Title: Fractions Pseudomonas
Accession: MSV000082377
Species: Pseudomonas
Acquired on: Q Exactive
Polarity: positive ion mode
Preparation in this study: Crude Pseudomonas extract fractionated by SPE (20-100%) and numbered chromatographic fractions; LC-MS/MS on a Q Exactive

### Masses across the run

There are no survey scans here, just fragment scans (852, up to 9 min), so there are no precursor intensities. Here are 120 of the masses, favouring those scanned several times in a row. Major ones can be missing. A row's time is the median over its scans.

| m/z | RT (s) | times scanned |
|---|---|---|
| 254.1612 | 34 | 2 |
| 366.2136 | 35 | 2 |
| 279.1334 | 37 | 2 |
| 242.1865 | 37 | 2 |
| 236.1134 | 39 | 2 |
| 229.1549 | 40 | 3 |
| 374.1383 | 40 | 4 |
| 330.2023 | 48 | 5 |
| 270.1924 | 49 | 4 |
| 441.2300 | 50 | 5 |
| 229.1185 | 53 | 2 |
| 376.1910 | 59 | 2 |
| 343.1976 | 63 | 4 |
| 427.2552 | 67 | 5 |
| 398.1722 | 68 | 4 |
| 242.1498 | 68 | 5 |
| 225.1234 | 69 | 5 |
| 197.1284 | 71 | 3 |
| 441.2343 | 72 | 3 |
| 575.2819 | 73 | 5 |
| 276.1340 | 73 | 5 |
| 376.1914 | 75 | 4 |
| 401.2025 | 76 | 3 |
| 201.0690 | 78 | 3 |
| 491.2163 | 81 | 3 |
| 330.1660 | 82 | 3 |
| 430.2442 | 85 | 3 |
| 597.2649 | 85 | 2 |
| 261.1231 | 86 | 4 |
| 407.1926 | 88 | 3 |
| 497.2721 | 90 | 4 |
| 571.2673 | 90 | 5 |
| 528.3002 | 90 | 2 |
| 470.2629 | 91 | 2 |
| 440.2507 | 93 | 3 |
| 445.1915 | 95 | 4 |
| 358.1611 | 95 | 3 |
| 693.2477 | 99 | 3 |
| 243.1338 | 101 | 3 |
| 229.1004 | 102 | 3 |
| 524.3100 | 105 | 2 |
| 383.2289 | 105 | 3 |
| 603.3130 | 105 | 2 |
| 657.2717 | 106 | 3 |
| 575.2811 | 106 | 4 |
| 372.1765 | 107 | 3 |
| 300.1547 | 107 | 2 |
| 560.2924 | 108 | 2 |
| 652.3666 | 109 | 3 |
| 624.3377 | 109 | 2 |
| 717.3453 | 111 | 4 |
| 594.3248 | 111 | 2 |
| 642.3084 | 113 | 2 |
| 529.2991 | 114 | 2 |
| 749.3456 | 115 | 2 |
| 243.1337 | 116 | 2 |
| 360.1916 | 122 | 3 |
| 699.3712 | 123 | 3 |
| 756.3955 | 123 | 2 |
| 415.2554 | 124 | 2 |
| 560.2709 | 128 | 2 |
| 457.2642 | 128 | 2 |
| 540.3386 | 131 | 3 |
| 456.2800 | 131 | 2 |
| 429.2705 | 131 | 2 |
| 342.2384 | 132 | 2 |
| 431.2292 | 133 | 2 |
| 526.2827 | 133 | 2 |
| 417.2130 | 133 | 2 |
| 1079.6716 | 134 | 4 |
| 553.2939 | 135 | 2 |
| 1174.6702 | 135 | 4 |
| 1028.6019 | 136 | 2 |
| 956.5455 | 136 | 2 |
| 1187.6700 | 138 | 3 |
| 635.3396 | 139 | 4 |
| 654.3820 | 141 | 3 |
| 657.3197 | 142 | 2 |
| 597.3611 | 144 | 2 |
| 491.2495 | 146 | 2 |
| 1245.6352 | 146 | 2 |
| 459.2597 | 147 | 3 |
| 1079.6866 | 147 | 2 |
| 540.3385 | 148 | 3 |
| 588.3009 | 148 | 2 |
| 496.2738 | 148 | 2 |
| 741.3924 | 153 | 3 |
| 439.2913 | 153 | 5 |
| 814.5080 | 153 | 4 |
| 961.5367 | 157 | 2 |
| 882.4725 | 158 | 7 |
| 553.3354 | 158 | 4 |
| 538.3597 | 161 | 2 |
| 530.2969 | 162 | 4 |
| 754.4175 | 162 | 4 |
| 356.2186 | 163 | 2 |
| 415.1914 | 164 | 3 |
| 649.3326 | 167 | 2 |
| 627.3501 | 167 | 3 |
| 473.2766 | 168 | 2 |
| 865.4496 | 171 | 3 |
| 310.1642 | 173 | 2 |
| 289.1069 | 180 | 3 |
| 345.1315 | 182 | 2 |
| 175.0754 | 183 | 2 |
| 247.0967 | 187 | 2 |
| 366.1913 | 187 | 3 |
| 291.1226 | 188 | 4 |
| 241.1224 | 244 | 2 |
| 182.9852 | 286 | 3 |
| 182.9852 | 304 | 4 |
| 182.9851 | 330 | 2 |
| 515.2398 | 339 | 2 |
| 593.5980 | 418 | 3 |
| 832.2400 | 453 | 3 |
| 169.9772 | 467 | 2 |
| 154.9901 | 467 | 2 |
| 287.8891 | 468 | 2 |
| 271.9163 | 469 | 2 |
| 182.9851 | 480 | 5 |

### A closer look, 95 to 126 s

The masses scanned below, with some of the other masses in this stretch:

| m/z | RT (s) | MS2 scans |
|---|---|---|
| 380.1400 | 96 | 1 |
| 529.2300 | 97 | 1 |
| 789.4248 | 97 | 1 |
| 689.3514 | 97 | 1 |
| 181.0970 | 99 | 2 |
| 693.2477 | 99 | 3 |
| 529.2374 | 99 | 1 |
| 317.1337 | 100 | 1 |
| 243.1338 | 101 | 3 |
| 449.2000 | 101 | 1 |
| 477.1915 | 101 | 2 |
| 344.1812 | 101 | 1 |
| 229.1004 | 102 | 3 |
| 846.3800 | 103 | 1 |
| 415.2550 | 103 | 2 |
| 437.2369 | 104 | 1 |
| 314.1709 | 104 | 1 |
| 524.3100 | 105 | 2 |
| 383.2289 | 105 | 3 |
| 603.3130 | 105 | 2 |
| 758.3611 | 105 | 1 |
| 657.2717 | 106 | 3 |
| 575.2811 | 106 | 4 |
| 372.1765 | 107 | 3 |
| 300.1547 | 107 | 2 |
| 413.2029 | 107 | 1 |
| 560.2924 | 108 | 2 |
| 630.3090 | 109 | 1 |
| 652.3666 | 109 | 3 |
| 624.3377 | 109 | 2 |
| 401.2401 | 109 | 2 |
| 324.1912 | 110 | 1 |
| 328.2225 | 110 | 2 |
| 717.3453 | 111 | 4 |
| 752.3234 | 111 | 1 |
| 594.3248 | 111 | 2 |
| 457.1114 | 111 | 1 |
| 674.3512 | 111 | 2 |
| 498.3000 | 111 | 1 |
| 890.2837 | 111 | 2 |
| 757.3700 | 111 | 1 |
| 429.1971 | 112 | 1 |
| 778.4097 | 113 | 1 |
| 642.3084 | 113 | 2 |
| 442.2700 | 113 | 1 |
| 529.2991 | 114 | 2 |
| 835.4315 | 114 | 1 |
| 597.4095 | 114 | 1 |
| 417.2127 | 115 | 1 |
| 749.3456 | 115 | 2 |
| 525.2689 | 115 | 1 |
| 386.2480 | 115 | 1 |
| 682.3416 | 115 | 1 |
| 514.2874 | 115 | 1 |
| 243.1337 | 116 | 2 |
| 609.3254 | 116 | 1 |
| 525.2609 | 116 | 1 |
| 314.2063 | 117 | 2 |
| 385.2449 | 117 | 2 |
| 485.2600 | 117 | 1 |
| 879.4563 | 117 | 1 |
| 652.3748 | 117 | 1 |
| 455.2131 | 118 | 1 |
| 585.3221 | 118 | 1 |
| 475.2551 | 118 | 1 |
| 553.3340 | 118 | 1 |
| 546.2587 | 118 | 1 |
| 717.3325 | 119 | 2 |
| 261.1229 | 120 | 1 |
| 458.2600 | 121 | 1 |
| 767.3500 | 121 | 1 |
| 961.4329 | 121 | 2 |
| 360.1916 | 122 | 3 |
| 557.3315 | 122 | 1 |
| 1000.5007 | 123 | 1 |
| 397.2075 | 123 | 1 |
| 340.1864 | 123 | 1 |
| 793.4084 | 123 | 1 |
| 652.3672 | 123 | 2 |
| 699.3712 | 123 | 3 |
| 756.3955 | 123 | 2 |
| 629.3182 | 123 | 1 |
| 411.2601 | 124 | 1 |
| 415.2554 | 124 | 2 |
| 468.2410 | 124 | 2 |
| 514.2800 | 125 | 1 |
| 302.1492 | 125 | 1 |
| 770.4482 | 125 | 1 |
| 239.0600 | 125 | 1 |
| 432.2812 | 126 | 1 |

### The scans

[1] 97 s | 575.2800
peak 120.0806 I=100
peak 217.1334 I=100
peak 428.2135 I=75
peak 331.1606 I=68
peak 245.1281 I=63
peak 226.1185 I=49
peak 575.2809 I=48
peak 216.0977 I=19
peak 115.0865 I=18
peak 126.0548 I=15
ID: Likely NC(=O)CCC(NC(=O)C1CCCN1C(=O)C1CCCN1C(=O)C(N)Cc1ccccc1)C(=O)NC(CO)C(=O)O or a close isomer (C27H38N6O8, [M+H]+). Likely class: Polypeptides.
Annotated peaks:
  115.0865 C5H11N2O+
  120.0806 C8H10N+
  126.0548 C6H8NO2+
  216.0977 C8H14N3O4+
  217.1334 C13H17N2O+
  226.1185 C10H16N3O3+
  245.1281 C14H17N2O2+
  331.1606 C13H23N4O6+
  428.2135 C18H30N5O7+
  575.2809 C27H39N6O8+ precursor

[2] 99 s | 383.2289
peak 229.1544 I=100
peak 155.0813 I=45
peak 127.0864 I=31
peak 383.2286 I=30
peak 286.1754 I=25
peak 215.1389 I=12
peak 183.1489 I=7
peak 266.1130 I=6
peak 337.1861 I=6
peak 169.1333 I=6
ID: Likely formula C18H30N4O5 ([M+H]+, ion C18H31N4O5+). Likely class: Polypeptides.
Candidates for C18H30N4O5 [M+H]+, with the chance of each:
  CCC(C)C(NC(=O)C1CCCN1C(=O)CNC(=O)C1CCCN1)C(=O)O (in silico): 0.09
  CC(C)CC(NC(=O)C1CCCN1C(=O)CNC(=O)C1CCCN1)C(=O)O (in silico): 0.05
  none of these: 0.86
Annotated peaks:
  127.0864 C6H11N2O+
  155.0813 C7H11N2O2+
  169.1333 C9H17N2O+
  183.1489 C10H19N2O+
  215.1389 C10H19N2O3+
  229.1544 C11H21N2O3+
  266.1130 C12H16N3O4+
  286.1754 C13H24N3O4+ (loss of C5H7NO)
  337.1861 C16H25N4O4+ (loss of C2H6O)
  383.2286 C18H31N4O5+ precursor

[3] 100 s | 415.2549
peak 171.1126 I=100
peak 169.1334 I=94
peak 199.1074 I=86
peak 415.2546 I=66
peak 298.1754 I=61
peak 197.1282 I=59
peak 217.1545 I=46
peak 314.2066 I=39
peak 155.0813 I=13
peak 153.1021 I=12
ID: Likely formula C19H34N4O6 ([M+H]+, ion C19H35N4O6+). Likely class: Polypeptides.
Candidates for C19H34N4O6 [M+H]+, with the chance of each:
  CC(C)C(NC(=O)C(NC(=O)C1CCCN1C(=O)C(N)C(C)O)C(C)C)C(=O)O (in silico): 0.18
  none of these: 0.82
Annotated peaks:
  153.1021 C8H13N2O+
  155.0813 C7H11N2O2+
  169.1334 C9H17N2O+
  171.1126 C8H15N2O2+
  197.1282 C10H17N2O2+
  199.1074 C9H15N2O3+
  217.1545 C10H21N2O3+
  298.1754 C14H24N3O4+
  314.2066 C15H28N3O4+
  415.2546 C19H35N4O6+ precursor

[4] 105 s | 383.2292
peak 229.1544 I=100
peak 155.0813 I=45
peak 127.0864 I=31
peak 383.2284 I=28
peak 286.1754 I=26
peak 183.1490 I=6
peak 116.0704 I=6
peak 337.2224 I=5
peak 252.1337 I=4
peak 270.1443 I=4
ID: Likely formula C18H30N4O5 ([M+H]+, ion C18H31N4O5+). Likely class: Polypeptides.
Candidates for C18H30N4O5 [M+H]+, with the chance of each:
  CCC(C)C(NC(=O)C1CCCN1C(=O)CNC(=O)C1CCCN1)C(=O)O (in silico): 0.09
  CC(C)CC(NC(=O)C1CCCN1C(=O)CNC(=O)C1CCCN1)C(=O)O (in silico): 0.05
  none of these: 0.86
Annotated peaks:
  116.0704 C5H10NO2+
  127.0864 C6H11N2O+
  155.0813 C7H11N2O2+
  183.1490 C10H19N2O+
  229.1544 C11H21N2O3+
  286.1754 C13H24N3O4+ (loss of C5H7NO)
  337.2224 C17H29N4O3+ (loss of CH2O2)
  383.2284 C18H31N4O5+ precursor

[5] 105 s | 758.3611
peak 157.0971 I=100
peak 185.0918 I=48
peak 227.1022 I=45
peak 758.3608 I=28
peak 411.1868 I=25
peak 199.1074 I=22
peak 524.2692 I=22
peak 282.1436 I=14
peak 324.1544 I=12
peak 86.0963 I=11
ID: Small ions: 157.0971 C7H13N2O2+, 86.0963 C5H12N+. No formula scored well. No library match.

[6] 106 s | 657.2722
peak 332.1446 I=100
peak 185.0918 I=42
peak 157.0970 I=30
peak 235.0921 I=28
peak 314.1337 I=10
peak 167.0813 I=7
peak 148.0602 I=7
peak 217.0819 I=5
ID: Composition C27H41N6O13+; not identified further. Likely class: Peptidomimetics.
Annotated peaks:
  148.0602 C5H10NO4+
  157.0970 C7H13N2O2+
  167.0813 C8H11N2O2+
  185.0918 C8H13N2O3+
  235.0921 C8H15N2O6+
  314.1337 C13H20N3O6+

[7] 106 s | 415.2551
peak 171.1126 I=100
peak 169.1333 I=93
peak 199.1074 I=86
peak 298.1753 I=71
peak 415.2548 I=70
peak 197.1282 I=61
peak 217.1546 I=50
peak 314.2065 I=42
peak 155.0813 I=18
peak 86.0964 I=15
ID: Likely formula C19H34N4O6 ([M+H]+, ion C19H35N4O6+). Likely class: Polypeptides.
Candidates for C19H34N4O6 [M+H]+, with the chance of each:
  CC(C)C(NC(=O)C(NC(=O)C1CCCN1C(=O)C(N)C(C)O)C(C)C)C(=O)O (in silico): 0.18
  none of these: 0.82
Annotated peaks:
  86.0964 C5H12N+
  155.0813 C7H11N2O2+
  169.1333 C9H17N2O+
  171.1126 C8H15N2O2+
  197.1282 C10H17N2O2+
  199.1074 C9H15N2O3+
  217.1546 C10H21N2O3+
  298.1753 C14H24N3O4+
  314.2065 C15H28N3O4+
  415.2548 C19H35N4O6+ precursor

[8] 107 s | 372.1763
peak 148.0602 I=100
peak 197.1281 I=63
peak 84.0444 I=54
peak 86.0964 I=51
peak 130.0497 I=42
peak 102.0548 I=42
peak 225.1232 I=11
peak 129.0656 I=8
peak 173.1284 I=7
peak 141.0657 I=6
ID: Likely formula C16H25N3O7 ([M+H]+, ion C16H26N3O7+).
Candidates, with the chance of each:
  CC(C)CC(NC(=O)C1CCC(=O)N1)C(=O)NC(CCC(=O)O)C(=O)O as [M+H]+ (in silico): 0.15
  Glu-Leu-Glu, CC(C)CC(NC(=O)C(N)CCC(=O)O)C(=O)NC(CCC(=O)O)C(=O)O as [M+H-H2O]+: 0.10
  none of these: 0.75
Annotated peaks:
  84.0444 C4H6NO+
  86.0964 C5H12N+
  102.0548 C4H8NO2+
  129.0656 C5H9N2O2+
  130.0497 C5H8NO3+
  141.0657 C6H9N2O2+
  148.0602 C5H10NO4+
  173.1284 C8H17N2O2+
  197.1281 C10H17N2O2+
  225.1232 C11H17N2O3+

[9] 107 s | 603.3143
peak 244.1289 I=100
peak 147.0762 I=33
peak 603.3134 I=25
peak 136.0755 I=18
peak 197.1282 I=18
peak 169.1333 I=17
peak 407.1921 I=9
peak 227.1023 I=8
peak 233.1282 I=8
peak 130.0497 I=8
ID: Likely CC(C)C(N)C(=O)N1CCCC1C(=O)NC(Cc1ccc(O)cc1)C(=O)N1CCCC1C(=O)NC(CCC(N)=O)C(=O)O or a close isomer (C29H42N6O8, [M+H]+). Likely class: Polypeptides.
Annotated peaks:
  130.0497 C5H8NO3+
  136.0755 C8H10NO+
  147.0762 C5H11N2O3+
  169.1333 C9H17N2O+
  197.1282 C10H17N2O2+
  227.1023 C10H15N2O4+
  233.1282 C13H17N2O2+
  244.1289 C10H18N3O4+
  407.1921 C19H27N4O6+
  603.3134 C29H43N6O8+ precursor

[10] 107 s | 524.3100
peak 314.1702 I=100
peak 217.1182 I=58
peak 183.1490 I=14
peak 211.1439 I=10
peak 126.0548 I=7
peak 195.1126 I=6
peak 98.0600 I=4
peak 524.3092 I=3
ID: Likely formula C25H41N5O7 ([M+H]+, ion C25H42N5O7+). Likely class: Polypeptides.
Candidates for C25H41N5O7 [M+H]+, with the chance of each:
  CCC(C)C(NC(=O)C1CCCN1)C(=O)N1CCCC1C(=O)N1CCCC1C(=O)NC(C(=O)O)C(C)O (in silico): 0.16
  CC(C)CC(NC(=O)C1CCCN1)C(=O)N1CCCC1C(=O)N1CCCC1C(=O)NC(C(=O)O)C(C)O (in silico): 0.08
  none of these: 0.76
Annotated peaks:
  98.0600 C5H8NO+
  126.0548 C6H8NO2+
  183.1490 C10H19N2O+
  195.1126 C10H15N2O2+
  211.1439 C11H19N2O2+
  217.1182 C9H17N2O4+
  314.1702 C14H24N3O5+
  524.3092 C25H42N5O7+ precursor

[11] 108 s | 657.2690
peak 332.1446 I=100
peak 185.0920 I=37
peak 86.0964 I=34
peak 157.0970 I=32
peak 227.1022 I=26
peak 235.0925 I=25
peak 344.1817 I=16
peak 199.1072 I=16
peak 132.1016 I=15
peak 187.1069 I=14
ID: Likely formula C27H40N6O13 ([M+H]+, ion C27H41N6O13+). This scan alone may not settle the call.
Candidates for C27H40N6O13 [M+H]+, with the chance of each:
  CC(C)C(NC(=O)C(CC(=O)O)NC(=O)C1CCC(=O)N1)C(=O)N1CCCC1C(=O)NC(CO)C(=O)NC(CCC(=O)O)C(=O)O (in silico): 0.18
  none of these: 0.82
Annotated peaks:
  86.0964 C5H12N+
  132.1016 C6H14NO2+
  157.0970 C7H13N2O2+
  185.0920 C8H13N2O3+
  187.1069 C8H15N2O3+
  199.1072 C9H15N2O3+
  227.1022 C10H15N2O4+
  344.1817 C15H26N3O6+

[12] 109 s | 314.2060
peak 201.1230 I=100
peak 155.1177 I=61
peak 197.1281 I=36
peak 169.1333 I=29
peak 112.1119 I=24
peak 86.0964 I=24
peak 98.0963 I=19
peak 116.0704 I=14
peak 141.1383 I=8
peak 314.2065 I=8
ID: Likely formula C15H27N3O4 ([M+H]+, ion C15H28N3O4+).
Annotated peaks:
  86.0964 C5H12N+
  98.0963 C6H12N+
  112.1119 C7H14N+
  116.0704 C5H10NO2+
  141.1383 C8H17N2+
  155.1177 C8H15N2O+
  169.1333 C9H17N2O+
  197.1281 C10H17N2O2+
  201.1230 C9H17N2O3+
  314.2065 C15H28N3O4+ precursor

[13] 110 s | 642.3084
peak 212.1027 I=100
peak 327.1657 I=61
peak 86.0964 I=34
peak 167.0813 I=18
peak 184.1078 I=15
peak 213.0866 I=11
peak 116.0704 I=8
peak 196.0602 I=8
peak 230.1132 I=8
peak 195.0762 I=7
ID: Composition C27H44N7O11+; not identified further. Likely class: Polypeptides.
Annotated peaks:
  86.0964 C5H12N+
  116.0704 C5H10NO2+
  167.0813 C8H11N2O2+
  184.1078 C8H14N3O2+
  195.0762 C9H11N2O3+
  196.0602 C9H10NO4+
  212.1027 C9H14N3O3+
  213.0866 C9H13N2O4+
  230.1132 C9H16N3O4+

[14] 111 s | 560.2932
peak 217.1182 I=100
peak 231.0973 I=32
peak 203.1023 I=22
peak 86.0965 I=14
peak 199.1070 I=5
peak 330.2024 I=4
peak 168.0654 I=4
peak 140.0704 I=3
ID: Likely formula C24H41N5O10 ([M+H]+, ion C24H42N5O10+). Likely class: Polypeptides.
Candidates for C24H41N5O10 [M+H]+, with the chance of each:
  CCC(C)C(NC(=O)C(CCC(=O)O)NC(=O)C(N)C(C)O)C(=O)N1CCCC1C(=O)NC(C(=O)O)C(C)O (in silico): 0.12
  CC(C)CC(NC(=O)C(CCC(=O)O)NC(=O)C(N)C(C)O)C(=O)N1CCCC1C(=O)NC(C(=O)O)C(C)O (in silico): 0.07
  none of these: 0.81
Annotated peaks:
  86.0965 C5H12N+
  199.1070 C9H15N2O3+
  203.1023 C8H15N2O4+
  217.1182 C9H17N2O4+
  231.0973 C9H15N2O5+
  330.2024 C15H28N3O5+

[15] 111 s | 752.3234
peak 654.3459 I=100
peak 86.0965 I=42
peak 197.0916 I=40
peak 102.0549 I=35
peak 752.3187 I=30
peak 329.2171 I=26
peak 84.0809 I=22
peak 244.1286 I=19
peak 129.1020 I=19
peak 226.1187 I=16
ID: Tentative composition C29H51N7O14P+.
Annotated peaks:
  84.0809 C5H10N+
  86.0965 C5H12N+
  102.0549 C4H8NO2+
  129.1020 C6H13N2O+
  226.1187 C10H16N3O3+
  329.2171 C15H29N4O4+
  654.3459 C29H48N7O10+ (loss of H3PO4)
  752.3187 C29H51N7O14P+ precursor

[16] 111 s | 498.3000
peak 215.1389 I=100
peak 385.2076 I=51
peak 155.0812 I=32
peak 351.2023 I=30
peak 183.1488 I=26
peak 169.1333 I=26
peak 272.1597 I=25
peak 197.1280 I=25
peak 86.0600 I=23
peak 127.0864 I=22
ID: Small ions: 155.0812 C7H11N2O2+, 127.0864 C6H11N2O+, 86.0600 C4H8NO+. Tentative formulas, best first: C25H44N3O5S+ 0.24. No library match.

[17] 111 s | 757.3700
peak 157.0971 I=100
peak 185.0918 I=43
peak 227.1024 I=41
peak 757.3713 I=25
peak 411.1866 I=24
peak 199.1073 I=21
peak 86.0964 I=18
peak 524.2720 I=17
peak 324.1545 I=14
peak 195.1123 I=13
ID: Likely formula C32H52N8O13 ([M+H]+, ion C32H53N8O13+).
Annotated peaks:
  86.0964 C5H12N+
  157.0971 C7H13N2O2+
  185.0918 C8H13N2O3+
  195.1123 C10H15N2O2+
  199.1073 C9H15N2O3+
  227.1024 C10H15N2O4+
  757.3713 C32H53N8O13+ precursor

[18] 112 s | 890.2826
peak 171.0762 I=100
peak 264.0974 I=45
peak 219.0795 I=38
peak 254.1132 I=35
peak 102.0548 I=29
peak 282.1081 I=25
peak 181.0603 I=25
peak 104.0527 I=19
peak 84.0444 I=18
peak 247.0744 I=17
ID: Small ions: 171.0762 C7H11N2O3+, 102.0548 C4H8NO2+, 84.0444 C4H6NO+. No formula scored well. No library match.

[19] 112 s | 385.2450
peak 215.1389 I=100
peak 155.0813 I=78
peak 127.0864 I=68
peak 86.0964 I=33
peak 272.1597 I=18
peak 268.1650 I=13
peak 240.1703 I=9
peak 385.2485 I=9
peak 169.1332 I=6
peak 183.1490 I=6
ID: Likely formula C18H32N4O5 ([M+H]+, ion C18H33N4O5+). Likely class: Polypeptides.
Candidates for C18H32N4O5 [M+H]+, with the chance of each:
  CCC(C)C(N)C(=O)NCC(=O)N1CCCC1C(=O)NC(C(=O)O)C(C)C (in silico): 0.11
  CC(C)CC(N)C(=O)NCC(=O)N1CCCC1C(=O)NC(C(=O)O)C(C)C (in silico): 0.11
  none of these: 0.78
Annotated peaks:
  86.0964 C5H12N+
  127.0864 C6H11N2O+
  155.0813 C7H11N2O2+
  169.1332 C9H17N2O+
  183.1490 C10H19N2O+
  215.1389 C10H19N2O3+
  240.1703 C12H22N3O2+
  268.1650 C13H22N3O3+
  272.1597 C12H22N3O4+
  385.2485 C18H33N4O5+ precursor

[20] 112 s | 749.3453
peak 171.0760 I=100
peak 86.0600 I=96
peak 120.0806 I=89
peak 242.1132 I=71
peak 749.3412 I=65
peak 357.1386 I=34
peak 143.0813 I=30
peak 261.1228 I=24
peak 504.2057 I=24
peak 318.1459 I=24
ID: Small ions: 171.0760 C7H11N2O3+, 143.0813 C6H11N2O2+, 120.0806 C8H10N+, 86.0600 C4H8NO+. Tentative formulas, best first: C32H53N4O16+ 0.26. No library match.

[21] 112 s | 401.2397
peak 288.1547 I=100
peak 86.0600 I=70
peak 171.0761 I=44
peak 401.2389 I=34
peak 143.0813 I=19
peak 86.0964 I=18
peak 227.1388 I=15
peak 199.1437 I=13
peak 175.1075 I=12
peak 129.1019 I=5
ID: Likely formula C18H32N4O6 ([M+H]+, ion C18H33N4O6+). Likely class: Carboxylic acids and derivatives.
Annotated peaks:
  86.0600 C4H8NO+
  86.0964 C5H12N+
  129.1019 C6H13N2O+
  143.0813 C6H11N2O2+
  171.0761 C7H11N2O3+
  175.1075 C7H15N2O3+
  199.1437 C10H19N2O2+
  227.1388 C11H19N2O3+
  288.1547 C12H22N3O5+
  401.2389 C18H33N4O6+ precursor

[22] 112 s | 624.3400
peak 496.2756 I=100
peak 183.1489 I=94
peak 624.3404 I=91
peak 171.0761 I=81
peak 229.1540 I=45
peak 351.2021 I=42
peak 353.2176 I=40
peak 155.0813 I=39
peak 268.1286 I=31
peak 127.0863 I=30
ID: Small ions: 171.0761 C7H11N2O3+, 155.0813 C7H11N2O2+. No formula scored well. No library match.

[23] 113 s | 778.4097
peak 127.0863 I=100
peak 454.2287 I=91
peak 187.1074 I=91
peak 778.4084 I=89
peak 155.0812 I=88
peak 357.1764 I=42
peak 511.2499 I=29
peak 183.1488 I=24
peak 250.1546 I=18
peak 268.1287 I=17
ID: Likely formula C35H55N9O11 ([M+H]+, ion C35H56N9O11+). Likely class: Polypeptides.
Candidates for C35H55N9O11 [M+H]+, with the chance of each:
  CC(C)CC(NC(=O)C1CCCN1C(=O)CN)C(=O)NCC(=O)N1CCCC1C(=O)N1CC(O)CC1C(=O)NCC(=O)N1CCCC1C(=O)NC(C)C(=O)O (in silico): 0.11
  none of these: 0.89
Annotated peaks:
  127.0863 C6H11N2O+
  155.0812 C7H11N2O2+
  183.1488 C10H19N2O+
  187.1074 C8H15N2O3+
  250.1546 C13H20N3O2+
  511.2499 C22H35N6O8+
  778.4084 C35H56N9O11+ precursor

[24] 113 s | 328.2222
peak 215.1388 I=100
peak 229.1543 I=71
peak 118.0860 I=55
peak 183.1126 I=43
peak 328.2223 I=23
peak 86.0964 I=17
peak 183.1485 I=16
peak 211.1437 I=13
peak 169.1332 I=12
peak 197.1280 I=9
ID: Likely formula C16H29N3O4 ([M+H]+, ion C16H30N3O4+).
Candidates for C16H29N3O4 [M+H]+, with the chance of each:
  CCC(C)C(NC(=O)C1CCCN1C(=O)C(N)C(C)C)C(=O)O: 0.29
  Diprotin B, CC(C)CC(NC(=O)C1CCCN1C(=O)C(N)C(C)C)C(=O)O: 0.26
  Ile-Pro-Val, CCC(C)C(N)C(=O)N1CCCC1C(=O)NC(C(=O)O)C(C)C: 0.05
  none of these: 0.40
Annotated peaks:
  86.0964 C5H12N+
  118.0860 C5H12NO2+
  169.1332 C9H17N2O+
  183.1126 C9H15N2O2+
  183.1485 C10H19N2O+
  197.1280 C10H17N2O2+
  211.1437 C11H19N2O2+
  215.1388 C10H19N2O3+
  229.1543 C11H21N2O3+ (loss of C5H9NO)
  328.2223 C16H30N3O4+ precursor

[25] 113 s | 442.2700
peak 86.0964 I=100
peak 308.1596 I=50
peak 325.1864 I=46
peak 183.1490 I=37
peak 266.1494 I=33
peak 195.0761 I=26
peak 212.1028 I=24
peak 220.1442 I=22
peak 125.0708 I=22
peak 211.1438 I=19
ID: Small ions: 125.0708 C6H9N2O+, 86.0964 C5H12N+. No formula scored well. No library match.

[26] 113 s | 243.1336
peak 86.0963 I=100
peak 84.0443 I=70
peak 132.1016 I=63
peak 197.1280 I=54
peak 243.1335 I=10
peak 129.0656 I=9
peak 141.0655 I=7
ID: Composition C11H19N2O4+; not identified further.
Annotated peaks:
  84.0443 C4H6NO+
  86.0963 C5H12N+
  129.0656 C5H9N2O2+
  132.1016 C6H14NO2+
  141.0655 C6H9N2O2+
  197.1280 C10H17N2O2+ (loss of CH2O2)
  243.1335 C11H19N2O4+ precursor

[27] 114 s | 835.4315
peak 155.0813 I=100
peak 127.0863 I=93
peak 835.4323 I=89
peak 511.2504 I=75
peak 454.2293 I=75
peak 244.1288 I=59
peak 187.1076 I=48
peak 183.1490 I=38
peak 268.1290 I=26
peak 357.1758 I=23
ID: Likely formula C37H58N10O12 ([M+H]+, ion C37H59N10O12+).
Annotated peaks:
  127.0863 C6H11N2O+
  155.0813 C7H11N2O2+
  183.1490 C10H19N2O+
  187.1076 C8H15N2O3+
  244.1288 C10H18N3O4+
  835.4323 C37H59N10O12+ precursor

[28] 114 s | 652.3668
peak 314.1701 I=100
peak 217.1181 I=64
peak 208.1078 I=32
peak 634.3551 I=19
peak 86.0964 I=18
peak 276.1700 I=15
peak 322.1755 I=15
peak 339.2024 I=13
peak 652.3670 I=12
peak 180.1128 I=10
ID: Likely formula C30H49N7O9 ([M+H]+, ion C30H50N7O9+). Likely class: Polypeptides.
Candidates for C30H49N7O9 [M+H]+, with the chance of each:
  CC(C)CC(NC(=O)C1CCCN1C(=O)C(N)CCC(N)=O)C(=O)N1CCCC1C(=O)N1CCCC1C(=O)NC(C(=O)O)C(C)O (in silico): 0.16
  none of these: 0.84
Annotated peaks:
  86.0964 C5H12N+
  180.1128 C9H14N3O+
  208.1078 C10H14N3O2+
  217.1181 C9H17N2O4+
  276.1700 C15H22N3O2+
  314.1701 C14H24N3O5+
  634.3551 C30H48N7O8+ (loss of H2O)
  652.3670 C30H50N7O9+ precursor

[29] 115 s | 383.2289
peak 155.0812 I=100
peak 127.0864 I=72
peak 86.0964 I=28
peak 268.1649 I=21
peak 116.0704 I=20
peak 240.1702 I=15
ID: Likely formula C18H30N4O5 ([M+H]+, ion C18H31N4O5+).
Candidates for C18H30N4O5 [M+H]+, with the chance of each:
  CCC(C)C(NC(=O)C1CCCN1C(=O)CN)C(=O)N1CCCC1C(=O)O: 0.18
  CC(C)CC(NC(=O)C1CCCN1C(=O)CN)C(=O)N1CCCC1C(=O)O (in silico): 0.08
  none of these: 0.74
Annotated peaks:
  86.0964 C5H12N+
  116.0704 C5H10NO2+
  127.0864 C6H11N2O+
  155.0812 C7H11N2O2+
  240.1702 C12H22N3O2+
  268.1649 C13H22N3O3+

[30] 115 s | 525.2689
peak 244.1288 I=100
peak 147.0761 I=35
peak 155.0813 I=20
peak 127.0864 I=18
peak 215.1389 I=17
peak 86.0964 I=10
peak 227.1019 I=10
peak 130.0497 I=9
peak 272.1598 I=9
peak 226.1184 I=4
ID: Tentative composition C23H37N6O8+.
Annotated peaks:
  86.0964 C5H12N+
  127.0864 C6H11N2O+
  130.0497 C5H8NO3+
  147.0761 C5H11N2O3+
  155.0813 C7H11N2O2+
  215.1389 C10H19N2O3+
  226.1184 C10H16N3O3+
  227.1019 C10H15N2O4+
  244.1288 C10H18N3O4+
  272.1598 C12H22N3O4+

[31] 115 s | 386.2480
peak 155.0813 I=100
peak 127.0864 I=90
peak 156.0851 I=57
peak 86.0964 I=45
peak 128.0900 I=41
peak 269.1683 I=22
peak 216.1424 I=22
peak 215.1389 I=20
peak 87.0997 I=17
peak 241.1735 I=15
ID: Tentative composition C18H33N4O5+. The selected precursor is its M+1 isotope peak.

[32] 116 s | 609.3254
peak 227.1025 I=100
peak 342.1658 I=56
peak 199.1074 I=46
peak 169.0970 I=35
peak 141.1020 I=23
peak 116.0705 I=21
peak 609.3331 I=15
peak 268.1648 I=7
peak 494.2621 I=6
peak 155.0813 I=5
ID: Tentative composition C28H45N6O9+.
Annotated peaks:
  116.0705 C5H10NO2+
  141.1020 C7H13N2O+
  155.0813 C7H11N2O2+
  169.0970 C8H13N2O2+
  199.1074 C9H15N2O3+
  268.1648 C13H22N3O3+
  342.1658 C15H24N3O6+

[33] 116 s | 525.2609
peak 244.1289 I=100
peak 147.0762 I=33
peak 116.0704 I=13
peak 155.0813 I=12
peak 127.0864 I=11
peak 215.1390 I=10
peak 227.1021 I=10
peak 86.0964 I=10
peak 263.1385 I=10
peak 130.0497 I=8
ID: Small ions: 155.0813 C7H11N2O2+, 147.0762 C5H11N2O3+, 130.0497 C5H8NO3+, 127.0864 C6H11N2O+, 116.0704 C5H10NO2+, 86.0964 C5H12N+. Tentative formulas, best first: C29H37N2O7+ 0.09. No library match.

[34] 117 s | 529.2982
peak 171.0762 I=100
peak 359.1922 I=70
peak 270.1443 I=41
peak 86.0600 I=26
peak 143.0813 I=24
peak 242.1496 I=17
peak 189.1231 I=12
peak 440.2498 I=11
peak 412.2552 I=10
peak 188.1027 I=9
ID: Likely formula C23H40N6O8 ([M+H]+, ion C23H41N6O8+). Likely class: Carboxylic acids and derivatives.
Annotated peaks:
  86.0600 C4H8NO+
  143.0813 C6H11N2O2+
  171.0762 C7H11N2O3+
  188.1027 C7H14N3O3+
  189.1231 C8H17N2O3+
  242.1496 C11H20N3O3+
  270.1443 C12H20N3O4+
  359.1922 C15H27N4O6+
  412.2552 C19H34N5O5+
  440.2498 C20H34N5O6+ (loss of C3H7NO2)

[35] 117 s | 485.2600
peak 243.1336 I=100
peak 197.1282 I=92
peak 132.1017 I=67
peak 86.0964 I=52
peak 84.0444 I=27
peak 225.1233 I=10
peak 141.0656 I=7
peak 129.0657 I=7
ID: Tentative composition C22H37N4O8+. Likely class: Carboxylic acids and derivatives.
Annotated peaks:
  84.0444 C4H6NO+
  86.0964 C5H12N+
  129.0657 C5H9N2O2+
  132.1017 C6H14NO2+
  141.0656 C6H9N2O2+
  197.1282 C10H17N2O2+
  225.1233 C11H17N2O3+
  243.1336 C11H19N2O4+

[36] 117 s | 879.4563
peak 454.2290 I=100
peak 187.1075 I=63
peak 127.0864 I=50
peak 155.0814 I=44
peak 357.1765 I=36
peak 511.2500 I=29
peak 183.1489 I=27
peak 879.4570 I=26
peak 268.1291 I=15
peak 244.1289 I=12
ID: Tentative composition C39H63N10O13+.
Annotated peaks:
  127.0864 C6H11N2O+
  155.0814 C7H11N2O2+
  183.1489 C10H19N2O+
  187.1075 C8H15N2O3+
  879.4570 C39H63N10O13+ precursor

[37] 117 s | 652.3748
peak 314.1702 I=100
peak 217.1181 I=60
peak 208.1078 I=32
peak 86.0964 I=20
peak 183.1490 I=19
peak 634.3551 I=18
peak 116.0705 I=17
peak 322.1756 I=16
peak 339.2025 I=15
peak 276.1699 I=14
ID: Small ions: 116.0705 C5H10NO2+, 86.0964 C5H12N+. No formula scored well. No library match.

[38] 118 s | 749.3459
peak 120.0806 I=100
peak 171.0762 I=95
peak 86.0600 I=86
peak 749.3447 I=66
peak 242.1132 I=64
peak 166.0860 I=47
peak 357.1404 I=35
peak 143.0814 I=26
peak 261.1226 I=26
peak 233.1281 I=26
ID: Formula C32H52N4O16 ([M+H]+), rings plus double bonds: 9. No structure assigned.
Annotated peaks:
  86.0600 C4H8NO+
  120.0806 C8H10N+
  143.0814 C6H11N2O2+
  166.0860 C9H12NO2+
  171.0762 C7H11N2O3+
  233.1281 C13H17N2O2+
  242.1132 C10H16N3O4+
  261.1226 C14H17N2O3+
  749.3447 C32H53N4O16+ precursor

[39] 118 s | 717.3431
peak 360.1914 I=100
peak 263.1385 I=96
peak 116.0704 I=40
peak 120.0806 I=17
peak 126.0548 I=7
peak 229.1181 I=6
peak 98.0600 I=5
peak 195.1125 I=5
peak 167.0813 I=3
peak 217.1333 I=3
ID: Small ions: 126.0548 C6H8NO2+, 120.0806 C8H10N+, 116.0704 C5H10NO2+. Tentative formulas, best first: C33H53N2O15+ 0.16. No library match.

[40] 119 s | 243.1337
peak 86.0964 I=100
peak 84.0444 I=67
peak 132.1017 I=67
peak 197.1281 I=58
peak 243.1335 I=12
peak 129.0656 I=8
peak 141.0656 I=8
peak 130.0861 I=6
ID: Composition C11H19N2O4+; not identified further. Likely class: Carboxylic acids and derivatives.
Annotated peaks:
  84.0444 C4H6NO+
  86.0964 C5H12N+
  129.0656 C5H9N2O2+
  130.0861 C6H12NO2+
  132.1017 C6H14NO2+
  141.0656 C6H9N2O2+
  197.1281 C10H17N2O2+ (loss of CH2O2)
  243.1335 C11H19N2O4+ precursor

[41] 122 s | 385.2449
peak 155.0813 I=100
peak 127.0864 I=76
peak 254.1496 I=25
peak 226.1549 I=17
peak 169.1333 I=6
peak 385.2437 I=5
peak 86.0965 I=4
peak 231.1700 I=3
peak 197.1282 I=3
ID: Likely formula C18H32N4O5 ([M+H]+, ion C18H33N4O5+).
Annotated peaks:
  86.0965 C5H12N+
  127.0864 C6H11N2O+
  155.0813 C7H11N2O2+
  169.1333 C9H17N2O+
  226.1549 C11H20N3O2+
  254.1496 C12H20N3O3+
  385.2437 C18H33N4O5+ precursor

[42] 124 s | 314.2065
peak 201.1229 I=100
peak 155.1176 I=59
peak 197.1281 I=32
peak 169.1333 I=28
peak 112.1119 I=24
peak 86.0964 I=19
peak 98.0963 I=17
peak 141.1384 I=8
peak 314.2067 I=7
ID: Likely formula C15H27N3O4 ([M+H]+, ion C15H28N3O4+). Likely class: Carboxylic acids and derivatives.
Annotated peaks:
  86.0964 C5H12N+
  98.0963 C6H12N+
  112.1119 C7H14N+
  141.1384 C8H17N2+
  155.1176 C8H15N2O+
  169.1333 C9H17N2O+
  197.1281 C10H17N2O2+
  201.1229 C9H17N2O3+
  314.2067 C15H28N3O4+ precursor

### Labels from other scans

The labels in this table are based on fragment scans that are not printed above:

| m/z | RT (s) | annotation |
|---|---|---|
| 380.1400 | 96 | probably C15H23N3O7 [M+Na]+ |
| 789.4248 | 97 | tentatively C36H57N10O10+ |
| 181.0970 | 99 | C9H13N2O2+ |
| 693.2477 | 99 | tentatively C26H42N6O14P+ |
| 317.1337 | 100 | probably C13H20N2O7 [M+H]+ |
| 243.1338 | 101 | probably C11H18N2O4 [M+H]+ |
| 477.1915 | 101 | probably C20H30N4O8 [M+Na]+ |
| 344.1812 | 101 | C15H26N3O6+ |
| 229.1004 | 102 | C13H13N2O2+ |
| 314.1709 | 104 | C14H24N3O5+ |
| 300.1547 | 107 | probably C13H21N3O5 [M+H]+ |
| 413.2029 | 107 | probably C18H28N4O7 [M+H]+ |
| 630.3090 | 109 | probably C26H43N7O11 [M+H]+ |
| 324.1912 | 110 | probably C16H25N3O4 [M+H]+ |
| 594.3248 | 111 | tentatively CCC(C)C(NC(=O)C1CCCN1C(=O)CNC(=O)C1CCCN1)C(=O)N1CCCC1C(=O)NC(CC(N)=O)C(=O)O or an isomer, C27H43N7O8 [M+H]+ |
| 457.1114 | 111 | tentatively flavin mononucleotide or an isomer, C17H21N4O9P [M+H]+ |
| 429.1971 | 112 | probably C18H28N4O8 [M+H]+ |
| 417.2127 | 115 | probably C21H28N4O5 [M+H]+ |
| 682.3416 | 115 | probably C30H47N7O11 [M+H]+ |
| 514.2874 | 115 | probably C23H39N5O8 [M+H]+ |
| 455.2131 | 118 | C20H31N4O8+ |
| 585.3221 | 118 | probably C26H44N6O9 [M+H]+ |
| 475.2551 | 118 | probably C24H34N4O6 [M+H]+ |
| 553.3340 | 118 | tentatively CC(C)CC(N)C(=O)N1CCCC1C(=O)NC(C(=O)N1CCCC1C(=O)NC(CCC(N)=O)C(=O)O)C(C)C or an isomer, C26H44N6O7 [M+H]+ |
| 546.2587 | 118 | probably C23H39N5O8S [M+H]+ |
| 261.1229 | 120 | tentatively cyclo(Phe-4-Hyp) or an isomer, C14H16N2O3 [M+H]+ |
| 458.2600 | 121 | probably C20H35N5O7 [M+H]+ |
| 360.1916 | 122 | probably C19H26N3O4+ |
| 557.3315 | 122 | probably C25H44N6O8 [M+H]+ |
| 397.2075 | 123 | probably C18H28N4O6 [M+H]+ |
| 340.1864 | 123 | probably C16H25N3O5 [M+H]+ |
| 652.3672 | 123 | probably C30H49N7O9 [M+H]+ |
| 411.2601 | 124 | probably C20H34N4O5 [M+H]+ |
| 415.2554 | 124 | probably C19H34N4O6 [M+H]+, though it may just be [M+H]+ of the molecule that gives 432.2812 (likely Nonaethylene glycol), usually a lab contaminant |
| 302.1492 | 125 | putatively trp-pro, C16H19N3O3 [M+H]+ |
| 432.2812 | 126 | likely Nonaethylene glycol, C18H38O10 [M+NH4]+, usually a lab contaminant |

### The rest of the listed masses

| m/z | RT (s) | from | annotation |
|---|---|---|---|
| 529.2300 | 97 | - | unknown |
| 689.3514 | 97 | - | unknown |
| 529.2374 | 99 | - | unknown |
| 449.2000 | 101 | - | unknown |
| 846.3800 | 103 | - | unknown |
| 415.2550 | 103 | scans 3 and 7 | probably C19H34N4O6 [M+H]+ |
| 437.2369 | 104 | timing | probably [M+Na]+ of the molecule that gives 415.2550 (C19H34N4O6) |
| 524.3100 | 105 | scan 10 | probably C25H41N5O7 [M+H]+ |
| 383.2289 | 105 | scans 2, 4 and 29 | probably C18H30N4O5 [M+H]+ |
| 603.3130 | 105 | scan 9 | likely CC(C)C(N)C(=O)N1CCCC1C(=O)NC(Cc1ccc(O)cc1)C(=O)N1CCCC1C(=O)NC(CCC(N)=O)C(=O)O or an isomer, C29H42N6O8 [M+H]+ |
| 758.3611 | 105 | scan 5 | unknown |
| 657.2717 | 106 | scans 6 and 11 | probably C27H40N6O13 [M+H]+ |
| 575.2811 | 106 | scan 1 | likely NC(=O)CCC(NC(=O)C1CCCN1C(=O)C1CCCN1C(=O)C(N)Cc1ccccc1)C(=O)NC(CO)C(=O)O or an isomer, C27H38N6O8 [M+H]+ |
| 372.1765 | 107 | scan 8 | probably C16H25N3O7 [M+H]+ |
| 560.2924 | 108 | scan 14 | probably C24H41N5O10 [M+H]+ |
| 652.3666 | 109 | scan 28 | probably C30H49N7O9 [M+H]+ |
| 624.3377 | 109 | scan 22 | unknown |
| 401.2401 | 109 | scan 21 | probably C18H32N4O6 [M+H]+ |
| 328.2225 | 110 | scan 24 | probably C16H29N3O4 [M+H]+ |
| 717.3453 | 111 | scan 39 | unknown |
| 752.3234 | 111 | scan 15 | tentatively C29H51N7O14P+ |
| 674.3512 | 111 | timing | probably [M+Na]+ of the molecule that gives 652.3666 (C30H49N7O9) |
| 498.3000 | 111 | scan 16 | unknown |
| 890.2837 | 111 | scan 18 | unknown |
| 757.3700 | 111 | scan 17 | probably C32H52N8O13 [M+H]+ |
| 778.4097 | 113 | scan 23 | probably C35H55N9O11 [M+H]+ |
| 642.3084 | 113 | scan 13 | C27H44N7O11+ |
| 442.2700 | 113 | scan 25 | unknown |
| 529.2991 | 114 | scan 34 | probably C23H40N6O8 [M+H]+ |
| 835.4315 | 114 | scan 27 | probably C37H58N10O12 [M+H]+ |
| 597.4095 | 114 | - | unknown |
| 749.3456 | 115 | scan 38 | probably C32H52N4O16 [M+H]+ |
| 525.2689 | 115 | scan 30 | tentatively C23H37N6O8+ |
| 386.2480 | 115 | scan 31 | perhaps an isotope peak of C18H33N4O5+ |
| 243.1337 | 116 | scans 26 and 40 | C11H19N2O4+ |
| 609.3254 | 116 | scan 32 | tentatively C28H45N6O9+ |
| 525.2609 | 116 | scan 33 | unknown |
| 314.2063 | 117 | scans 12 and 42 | probably C15H27N3O4 [M+H]+ |
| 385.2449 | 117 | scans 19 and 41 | probably C18H32N4O5 [M+H]+ |
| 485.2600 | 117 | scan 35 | tentatively C22H37N4O8+ |
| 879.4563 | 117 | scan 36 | tentatively C39H63N10O13+ |
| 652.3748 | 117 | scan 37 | unknown |
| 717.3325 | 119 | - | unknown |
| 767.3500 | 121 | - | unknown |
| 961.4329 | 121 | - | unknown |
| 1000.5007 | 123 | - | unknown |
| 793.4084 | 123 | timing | probably [2M+H]+ of the molecule that gives 397.2075 (C18H28N4O6) |
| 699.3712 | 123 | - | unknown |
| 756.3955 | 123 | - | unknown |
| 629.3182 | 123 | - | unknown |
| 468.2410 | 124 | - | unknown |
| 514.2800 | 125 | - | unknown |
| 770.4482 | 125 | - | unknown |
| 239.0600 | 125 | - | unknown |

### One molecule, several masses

- At 103 s, 2 masses probably come from one molecule, C19H34N4O6: 415.2550 [M+H]+ and 437.2369 [M+Na]+.
- At 109 s, 2 masses probably come from one molecule, C30H49N7O9: 652.3666 [M+H]+ and 674.3512 [M+Na]+.
- At 123 s, 2 masses probably come from one molecule, C18H28N4O6: 397.2075 [M+H]+ and 793.4084 [2M+H]+.